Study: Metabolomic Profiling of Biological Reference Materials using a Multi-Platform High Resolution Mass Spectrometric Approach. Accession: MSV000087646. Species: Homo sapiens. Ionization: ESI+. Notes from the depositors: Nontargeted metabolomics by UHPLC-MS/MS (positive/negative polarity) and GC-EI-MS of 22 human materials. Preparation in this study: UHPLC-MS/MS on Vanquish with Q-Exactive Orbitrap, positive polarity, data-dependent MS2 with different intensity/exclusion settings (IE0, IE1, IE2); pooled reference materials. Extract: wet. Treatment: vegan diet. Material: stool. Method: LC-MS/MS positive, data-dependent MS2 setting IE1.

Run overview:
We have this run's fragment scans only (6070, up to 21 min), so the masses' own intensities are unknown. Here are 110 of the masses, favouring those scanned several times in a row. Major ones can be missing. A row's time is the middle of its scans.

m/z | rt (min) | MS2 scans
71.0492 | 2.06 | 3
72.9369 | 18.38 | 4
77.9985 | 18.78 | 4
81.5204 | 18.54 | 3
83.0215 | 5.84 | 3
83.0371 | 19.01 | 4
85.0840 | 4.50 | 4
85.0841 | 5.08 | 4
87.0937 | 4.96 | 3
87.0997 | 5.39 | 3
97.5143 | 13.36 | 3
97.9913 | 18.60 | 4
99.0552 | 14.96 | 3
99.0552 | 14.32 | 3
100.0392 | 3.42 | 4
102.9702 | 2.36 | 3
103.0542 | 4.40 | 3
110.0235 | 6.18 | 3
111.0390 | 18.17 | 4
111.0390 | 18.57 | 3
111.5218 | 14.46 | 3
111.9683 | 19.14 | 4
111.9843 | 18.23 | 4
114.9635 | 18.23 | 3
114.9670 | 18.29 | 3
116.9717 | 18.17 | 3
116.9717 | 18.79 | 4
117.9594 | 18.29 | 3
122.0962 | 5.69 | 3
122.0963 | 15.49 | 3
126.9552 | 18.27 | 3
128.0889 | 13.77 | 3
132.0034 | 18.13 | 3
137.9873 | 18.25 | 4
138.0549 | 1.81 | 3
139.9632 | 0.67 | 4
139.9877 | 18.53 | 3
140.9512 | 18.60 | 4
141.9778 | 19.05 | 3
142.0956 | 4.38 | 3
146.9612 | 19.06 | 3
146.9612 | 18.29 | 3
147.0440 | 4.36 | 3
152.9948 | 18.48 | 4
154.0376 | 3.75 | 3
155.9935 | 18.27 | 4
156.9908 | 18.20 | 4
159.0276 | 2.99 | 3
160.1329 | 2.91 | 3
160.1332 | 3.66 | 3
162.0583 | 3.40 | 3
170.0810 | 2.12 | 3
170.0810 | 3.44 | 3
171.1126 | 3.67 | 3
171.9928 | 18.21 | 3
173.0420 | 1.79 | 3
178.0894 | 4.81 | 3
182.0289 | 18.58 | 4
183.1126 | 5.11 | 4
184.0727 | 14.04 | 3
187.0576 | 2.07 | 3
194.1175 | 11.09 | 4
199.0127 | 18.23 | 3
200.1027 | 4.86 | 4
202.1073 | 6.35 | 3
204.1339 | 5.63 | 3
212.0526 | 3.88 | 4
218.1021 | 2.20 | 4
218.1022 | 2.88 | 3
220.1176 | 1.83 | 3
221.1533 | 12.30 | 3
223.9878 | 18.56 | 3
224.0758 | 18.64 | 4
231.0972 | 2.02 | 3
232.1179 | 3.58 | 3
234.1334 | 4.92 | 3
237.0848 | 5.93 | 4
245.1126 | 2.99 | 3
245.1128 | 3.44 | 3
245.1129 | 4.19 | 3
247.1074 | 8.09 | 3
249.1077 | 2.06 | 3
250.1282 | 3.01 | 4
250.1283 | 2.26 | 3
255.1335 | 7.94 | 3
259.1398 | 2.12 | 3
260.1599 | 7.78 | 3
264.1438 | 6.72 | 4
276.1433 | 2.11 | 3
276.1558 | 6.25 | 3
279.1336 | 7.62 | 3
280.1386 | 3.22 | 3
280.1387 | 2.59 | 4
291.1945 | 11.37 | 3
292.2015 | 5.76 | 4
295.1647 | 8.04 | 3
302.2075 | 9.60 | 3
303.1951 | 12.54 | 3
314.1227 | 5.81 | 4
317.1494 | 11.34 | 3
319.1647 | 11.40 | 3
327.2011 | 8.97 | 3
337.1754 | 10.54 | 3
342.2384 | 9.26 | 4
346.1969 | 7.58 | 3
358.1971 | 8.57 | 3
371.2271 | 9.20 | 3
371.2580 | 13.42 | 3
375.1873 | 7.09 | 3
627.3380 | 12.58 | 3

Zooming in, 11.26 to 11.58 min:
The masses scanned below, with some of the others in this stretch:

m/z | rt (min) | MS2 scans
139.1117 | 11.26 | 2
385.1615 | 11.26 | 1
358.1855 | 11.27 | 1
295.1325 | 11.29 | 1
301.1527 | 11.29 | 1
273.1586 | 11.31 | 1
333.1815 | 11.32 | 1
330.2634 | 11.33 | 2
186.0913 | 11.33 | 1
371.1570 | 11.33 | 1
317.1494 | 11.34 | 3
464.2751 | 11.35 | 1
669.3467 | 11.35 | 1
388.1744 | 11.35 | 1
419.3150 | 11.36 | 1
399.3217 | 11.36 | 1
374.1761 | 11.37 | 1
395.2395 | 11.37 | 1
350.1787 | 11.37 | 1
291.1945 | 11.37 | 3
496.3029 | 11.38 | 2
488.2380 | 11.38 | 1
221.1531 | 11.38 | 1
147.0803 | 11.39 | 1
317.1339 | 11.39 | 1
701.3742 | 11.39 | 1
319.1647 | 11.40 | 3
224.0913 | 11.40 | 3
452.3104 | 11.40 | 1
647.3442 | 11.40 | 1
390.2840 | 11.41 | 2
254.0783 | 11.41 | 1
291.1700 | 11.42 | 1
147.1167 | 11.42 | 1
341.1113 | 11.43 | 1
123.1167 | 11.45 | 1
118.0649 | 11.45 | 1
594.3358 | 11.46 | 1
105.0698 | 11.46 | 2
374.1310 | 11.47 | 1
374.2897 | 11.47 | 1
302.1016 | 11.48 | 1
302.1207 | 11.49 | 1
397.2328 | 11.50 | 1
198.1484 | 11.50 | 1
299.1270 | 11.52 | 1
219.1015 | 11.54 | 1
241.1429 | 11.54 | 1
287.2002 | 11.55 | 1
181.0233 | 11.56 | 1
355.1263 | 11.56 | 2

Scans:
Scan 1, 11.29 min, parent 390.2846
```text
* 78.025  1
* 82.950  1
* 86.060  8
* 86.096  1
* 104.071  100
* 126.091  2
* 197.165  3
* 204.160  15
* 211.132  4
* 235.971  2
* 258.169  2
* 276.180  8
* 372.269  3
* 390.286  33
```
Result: Tentative composition C20H40NO6+. Another ion of the same compound would help confirm this. Estimated probability 0.82.
Peak formulas, by exact mass:
- 204.160: C10H22NO3+
- 211.132: C12H19O3+
- 276.180: C13H26NO5+
- 390.286: precursor

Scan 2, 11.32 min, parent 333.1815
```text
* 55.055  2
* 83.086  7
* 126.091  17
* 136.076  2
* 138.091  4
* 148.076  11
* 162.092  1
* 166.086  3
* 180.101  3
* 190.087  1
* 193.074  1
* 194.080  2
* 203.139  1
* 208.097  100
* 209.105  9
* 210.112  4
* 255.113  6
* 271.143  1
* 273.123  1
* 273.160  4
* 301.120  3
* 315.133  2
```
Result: Tentative composition C18H25N2O4+. Estimated probability 0.58.
Peak formulas, by exact mass:
- 83.086: C6H11+
- 126.091: C7H12NO+
- 148.076: C9H10NO+
- 208.097: C11H14NO3+
- 255.113: C15H15N2O2+
- 273.160: C16H21N2O2+

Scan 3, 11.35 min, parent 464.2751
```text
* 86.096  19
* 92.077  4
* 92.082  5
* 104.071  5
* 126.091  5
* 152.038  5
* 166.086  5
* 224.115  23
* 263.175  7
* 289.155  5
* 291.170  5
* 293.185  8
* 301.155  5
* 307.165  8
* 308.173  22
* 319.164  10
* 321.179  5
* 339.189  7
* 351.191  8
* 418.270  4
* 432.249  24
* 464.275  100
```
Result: C24H38N3O6+; most likely C24H37N3O6 as [M+H]+. No structure assigned. Estimated probability 0.77.
Peak formulas, by exact mass:
- 86.096: C5H12N+
- 104.071: C4H10NO2+
- 126.091: C7H12NO+
- 166.086: C9H12NO2+
- 224.115: C11H16N2O3+•
- 263.175: C15H23N2O2+
- 289.155: C16H21N2O3+
- 291.170: C16H23N2O3+
- 301.155: C17H21N2O3+
- 307.165: C16H23N2O4+
- 308.173: C16H24N2O4+•
- 319.164: C17H23N2O4+
- 351.191: C18H27N2O5+
- 418.270: C23H36N3O4+
- 432.249: C23H34N3O5+
- 464.275: precursor

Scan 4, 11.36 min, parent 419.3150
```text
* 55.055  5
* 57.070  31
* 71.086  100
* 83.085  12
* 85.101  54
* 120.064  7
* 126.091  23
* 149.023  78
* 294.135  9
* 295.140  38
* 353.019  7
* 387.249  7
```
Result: C26H43O4+; most likely C26H42O4 as [M+H]+. No structure assigned. Estimated probability 0.94. Likely class: Benzene and substituted derivatives.
Peak formulas, by exact mass:
- 55.055: C4H7+
- 57.070: C4H9+
- 71.086: C5H11+
- 83.085: C6H11+
- 85.101: C6H13+
- 149.023: C8H5O3+

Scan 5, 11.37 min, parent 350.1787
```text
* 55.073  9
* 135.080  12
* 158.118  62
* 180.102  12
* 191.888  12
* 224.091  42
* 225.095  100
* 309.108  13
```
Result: Tentative composition C18H25N2O5+. What was isolated is the M+1 isotope of that ion. Estimated probability 0.59.

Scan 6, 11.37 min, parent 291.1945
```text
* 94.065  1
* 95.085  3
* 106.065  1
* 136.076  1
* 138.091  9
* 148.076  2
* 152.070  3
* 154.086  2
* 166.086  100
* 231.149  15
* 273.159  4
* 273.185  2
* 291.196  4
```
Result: Tentative composition C18H27O3+. A better scan would help confirm this. Some main peaks are unassigned, so the spectrum may be mixed.

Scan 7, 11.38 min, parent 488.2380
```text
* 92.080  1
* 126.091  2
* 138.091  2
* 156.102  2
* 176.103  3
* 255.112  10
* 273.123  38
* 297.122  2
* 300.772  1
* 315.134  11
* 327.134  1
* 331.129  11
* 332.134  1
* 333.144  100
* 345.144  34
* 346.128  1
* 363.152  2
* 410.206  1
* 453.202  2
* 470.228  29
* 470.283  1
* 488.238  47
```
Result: Precursor loses H2O to 470.228. Tentative formulas, best first: C25H34N3O7+ 0.49.

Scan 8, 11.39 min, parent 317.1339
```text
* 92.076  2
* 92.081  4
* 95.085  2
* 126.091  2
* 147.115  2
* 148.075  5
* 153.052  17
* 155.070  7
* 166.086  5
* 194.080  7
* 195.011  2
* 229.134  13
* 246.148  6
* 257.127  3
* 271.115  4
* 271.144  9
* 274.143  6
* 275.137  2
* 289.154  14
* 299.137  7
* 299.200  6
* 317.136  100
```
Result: Fragments with one fitting formula: 155.070 C8H11O3+, 126.091 C7H12NO+, 95.085 C7H11+.

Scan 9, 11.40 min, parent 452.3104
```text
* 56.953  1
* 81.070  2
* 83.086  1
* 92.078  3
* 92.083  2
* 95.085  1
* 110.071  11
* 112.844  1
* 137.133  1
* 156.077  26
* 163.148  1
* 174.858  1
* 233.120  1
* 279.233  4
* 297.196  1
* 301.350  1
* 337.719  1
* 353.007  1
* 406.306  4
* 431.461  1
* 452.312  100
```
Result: C24H42N3O5+; most likely C24H41N3O5 as [M+H]+. No structure assigned. Estimated probability 0.76.
Chance of each structure for C24H41N3O5 [M+H]+:
- O=C(O)CCCCCCCCCCCCCCCCC(=O)NC(Cc1cnc[nH]1)C(=O)O (in silico) 0.12
- O=C(CCCCCCCC1OC1CCCCCCCCO)NC(Cc1cnc[nH]1)C(=O)O (in silico) 0.07
- other 0.81
Peak formulas, by exact mass:
- 81.070: C6H9+
- 83.086: C6H11+
- 95.085: C7H11+
- 110.071: C5H8N3+
- 137.133: C10H17+
- 156.077: C6H10N3O2+
- 163.148: C12H19+
- 279.233: C18H31O2+
- 406.306: C23H40N3O3+
- 452.312: precursor

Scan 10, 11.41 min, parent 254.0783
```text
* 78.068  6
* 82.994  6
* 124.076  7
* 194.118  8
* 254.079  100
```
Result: Ion formula C13H13NNaO3+; adduct and structure open. Another ion of the same compound would help confirm this.

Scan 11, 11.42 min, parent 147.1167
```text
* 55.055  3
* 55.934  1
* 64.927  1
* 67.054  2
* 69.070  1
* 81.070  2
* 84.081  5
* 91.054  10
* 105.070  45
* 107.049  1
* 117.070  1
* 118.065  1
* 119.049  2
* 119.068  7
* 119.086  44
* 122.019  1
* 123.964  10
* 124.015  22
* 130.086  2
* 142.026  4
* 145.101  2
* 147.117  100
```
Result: Precursor loses C2H4 to 119.086, C3H6 to 105.070, C4H8 to 91.054. Fragments with one fitting formula: 119.086 C9H11+, 105.070 C8H9+, 91.054 C7H7+, 55.055 C4H7+. Commonly read as 91.054 (benzyl or tropylium), though other structures fit.

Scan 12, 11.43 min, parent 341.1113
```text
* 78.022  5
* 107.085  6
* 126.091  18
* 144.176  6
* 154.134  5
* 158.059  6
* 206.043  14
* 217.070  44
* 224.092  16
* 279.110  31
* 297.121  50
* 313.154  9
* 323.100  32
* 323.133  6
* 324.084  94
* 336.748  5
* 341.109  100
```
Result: Precursor loses NH3 to 324.084, CO2 to 297.121. Fragments with one fitting formula: 154.134 C8H16N3+, 126.091 C7H12NO+. Tentative formulas, best first: C16H18N2NaO5+ 0.44; C13H22KN2O6+ 0.09.

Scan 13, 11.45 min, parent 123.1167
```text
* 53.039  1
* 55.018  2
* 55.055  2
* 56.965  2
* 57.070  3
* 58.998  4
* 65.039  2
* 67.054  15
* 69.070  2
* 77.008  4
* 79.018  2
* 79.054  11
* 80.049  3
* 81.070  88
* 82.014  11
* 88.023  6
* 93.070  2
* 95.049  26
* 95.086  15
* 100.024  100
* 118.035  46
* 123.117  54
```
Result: Tentative composition C9H15+.

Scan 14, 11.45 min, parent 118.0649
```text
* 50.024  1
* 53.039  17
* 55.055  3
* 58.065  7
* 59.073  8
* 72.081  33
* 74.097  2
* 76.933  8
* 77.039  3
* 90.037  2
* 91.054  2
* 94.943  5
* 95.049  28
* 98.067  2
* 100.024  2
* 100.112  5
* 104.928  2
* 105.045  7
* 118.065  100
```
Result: Ion formula C8H8N+; adduct and structure open.

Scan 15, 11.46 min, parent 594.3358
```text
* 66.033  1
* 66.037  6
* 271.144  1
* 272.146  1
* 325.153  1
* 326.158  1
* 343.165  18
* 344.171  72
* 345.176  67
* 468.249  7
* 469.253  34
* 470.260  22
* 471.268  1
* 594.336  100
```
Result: Tentative composition C33H45N4O6+. What was isolated is the M+1 isotope of that ion.

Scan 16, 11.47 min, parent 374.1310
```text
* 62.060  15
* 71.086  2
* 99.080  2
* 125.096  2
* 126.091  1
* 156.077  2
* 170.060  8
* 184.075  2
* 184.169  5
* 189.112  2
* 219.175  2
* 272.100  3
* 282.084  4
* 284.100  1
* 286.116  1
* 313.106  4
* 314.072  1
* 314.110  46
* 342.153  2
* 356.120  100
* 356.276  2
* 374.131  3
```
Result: Precursor loses H2O to 356.120, C2H4O2 to 314.110. Fragments with one fitting formula: 62.060 C2H8NO+. Tentative formulas, best first: C16H21N3NaO6+ 0.36.

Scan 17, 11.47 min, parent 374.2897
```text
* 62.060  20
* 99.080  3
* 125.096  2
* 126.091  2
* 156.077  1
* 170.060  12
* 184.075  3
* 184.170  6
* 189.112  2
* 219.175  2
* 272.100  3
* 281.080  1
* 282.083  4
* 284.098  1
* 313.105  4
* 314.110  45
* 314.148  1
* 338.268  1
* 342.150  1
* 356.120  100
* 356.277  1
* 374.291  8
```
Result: Tentative composition C20H40NO5+. The call may need more than this one scan. Some main peaks are unassigned, so the spectrum may be mixed.

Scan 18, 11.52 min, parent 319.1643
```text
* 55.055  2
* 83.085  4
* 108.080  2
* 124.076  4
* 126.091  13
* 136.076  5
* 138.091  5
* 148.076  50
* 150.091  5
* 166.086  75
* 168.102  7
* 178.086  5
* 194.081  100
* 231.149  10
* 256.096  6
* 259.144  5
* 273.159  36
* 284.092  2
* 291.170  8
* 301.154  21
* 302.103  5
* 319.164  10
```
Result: Ion formula C17H23N2O4+; adduct and structure open. Estimated probability 0.99.
Peak formulas, by exact mass:
- 83.085: C6H11+
- 126.091: C7H12NO+
- 136.076: C8H10NO+
- 138.091: C8H12NO+
- 148.076: C9H10NO+
- 150.091: C9H12NO+
- 166.086: C9H12NO2+
- 168.102: C9H14NO2+
- 178.086: C10H12NO2+
- 194.081: C10H12NO3+
- 231.149: C14H19N2O+
- 256.096: C15H14NO3+
- 259.144: C15H19N2O2+
- 273.159: C16H21N2O2+
- 291.170: C16H23N2O3+
- 301.154: C17H21N2O3+
- 319.164: precursor

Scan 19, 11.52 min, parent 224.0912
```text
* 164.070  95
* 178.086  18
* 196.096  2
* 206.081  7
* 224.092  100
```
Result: Ion formula C11H14NO4+; adduct and structure open. Estimated probability 0.99.
Peak formulas, by exact mass:
- 164.070: C9H10NO2+
- 178.086: C10H12NO2+
- 206.081: C11H12NO3+
- 224.092: precursor

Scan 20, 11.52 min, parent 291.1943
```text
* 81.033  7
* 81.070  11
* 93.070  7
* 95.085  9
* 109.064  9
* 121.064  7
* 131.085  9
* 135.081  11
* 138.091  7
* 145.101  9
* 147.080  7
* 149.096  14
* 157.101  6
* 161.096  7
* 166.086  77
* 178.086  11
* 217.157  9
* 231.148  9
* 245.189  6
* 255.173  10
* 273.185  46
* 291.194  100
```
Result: Ion formula C18H27O3+; adduct and structure open. Estimated probability 0.99.
Peak formulas, by exact mass:
- 81.033: C5H5O+
- 81.070: C6H9+
- 93.070: C7H9+
- 95.085: C7H11+
- 109.064: C7H9O+
- 121.064: C8H9O+
- 131.085: C10H11+
- 135.081: C9H11O+
- 145.101: C11H13+
- 147.080: C10H11O+
- 149.096: C10H13O+
- 157.101: C12H13+
- 161.096: C11H13O+
- 245.189: C17H25O+
- 273.185: C18H25O2+
- 291.194: precursor

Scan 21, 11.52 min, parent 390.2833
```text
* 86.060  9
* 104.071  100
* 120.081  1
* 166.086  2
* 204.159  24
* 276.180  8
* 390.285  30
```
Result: Fragments with one fitting formula: 104.071 C4H10NO2+, 86.060 C4H8NO+. Tentative formulas, best first: C20H40NO6+ 0.49.

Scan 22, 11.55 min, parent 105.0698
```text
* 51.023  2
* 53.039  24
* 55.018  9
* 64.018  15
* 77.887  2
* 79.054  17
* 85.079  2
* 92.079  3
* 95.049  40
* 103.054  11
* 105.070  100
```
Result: Ion formula C8H9+; adduct and structure open.

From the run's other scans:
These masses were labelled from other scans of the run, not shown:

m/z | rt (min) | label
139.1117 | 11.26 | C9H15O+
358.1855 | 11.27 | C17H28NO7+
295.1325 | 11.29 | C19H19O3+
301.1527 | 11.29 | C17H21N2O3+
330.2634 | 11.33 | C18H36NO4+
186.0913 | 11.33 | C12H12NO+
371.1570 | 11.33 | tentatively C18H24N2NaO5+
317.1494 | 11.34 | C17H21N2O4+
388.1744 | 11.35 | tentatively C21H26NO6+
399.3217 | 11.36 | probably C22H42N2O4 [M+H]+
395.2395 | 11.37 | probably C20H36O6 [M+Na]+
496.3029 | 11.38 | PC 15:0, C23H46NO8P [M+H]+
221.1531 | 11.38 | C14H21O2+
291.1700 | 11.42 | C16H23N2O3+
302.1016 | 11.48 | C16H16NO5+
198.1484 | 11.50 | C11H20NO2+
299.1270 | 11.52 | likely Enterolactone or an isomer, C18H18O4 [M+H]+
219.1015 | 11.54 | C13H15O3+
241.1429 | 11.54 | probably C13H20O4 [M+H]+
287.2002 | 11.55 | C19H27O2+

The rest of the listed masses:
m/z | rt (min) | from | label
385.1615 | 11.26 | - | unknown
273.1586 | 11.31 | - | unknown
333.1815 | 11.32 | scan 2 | tentatively C18H25N2O4+
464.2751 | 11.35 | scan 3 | probably C24H37N3O6 [M+H]+
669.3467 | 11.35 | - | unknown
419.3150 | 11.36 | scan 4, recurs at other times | probably C26H42O4 [M+H]+ (perhaps background, or a peak's tail)
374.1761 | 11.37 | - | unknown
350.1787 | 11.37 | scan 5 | perhaps an isotope peak of C18H25N2O5+
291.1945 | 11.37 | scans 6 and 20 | tentatively C18H27O3+ (the spectrum may be mixed)
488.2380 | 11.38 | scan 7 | unknown
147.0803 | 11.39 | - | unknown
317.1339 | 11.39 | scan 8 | unknown
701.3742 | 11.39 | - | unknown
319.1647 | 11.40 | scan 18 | C17H23N2O4+
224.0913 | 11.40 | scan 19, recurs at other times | C11H14NO4+ (perhaps background, or a peak's tail)
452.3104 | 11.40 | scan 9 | probably C24H41N3O5 [M+H]+
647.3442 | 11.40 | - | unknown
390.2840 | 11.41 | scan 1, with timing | probably [M+NH4]+ of the molecule that gives 395.2395 (C20H36O6)
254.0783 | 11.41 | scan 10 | probably C13H13NNaO3+
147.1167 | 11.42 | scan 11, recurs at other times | unknown (perhaps background, or a peak's tail)
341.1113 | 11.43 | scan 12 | unknown
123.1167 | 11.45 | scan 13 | tentatively C9H15+
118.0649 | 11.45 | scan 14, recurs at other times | probably C8H8N+ (perhaps background, or a peak's tail)
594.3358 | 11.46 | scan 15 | perhaps an isotope peak of C33H45N4O6+
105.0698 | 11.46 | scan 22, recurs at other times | probably C8H9+ (perhaps background, or a peak's tail)
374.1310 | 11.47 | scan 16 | unknown
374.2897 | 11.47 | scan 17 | tentatively C20H40NO5+ (the spectrum may be mixed)
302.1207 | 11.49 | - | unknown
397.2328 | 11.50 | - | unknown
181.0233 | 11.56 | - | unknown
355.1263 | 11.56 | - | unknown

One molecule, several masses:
- At 11.37 min, 2 masses probably come from one molecule, C20H36O6: 395.2395 [M+Na]+ and 390.2840 [M+NH4]+.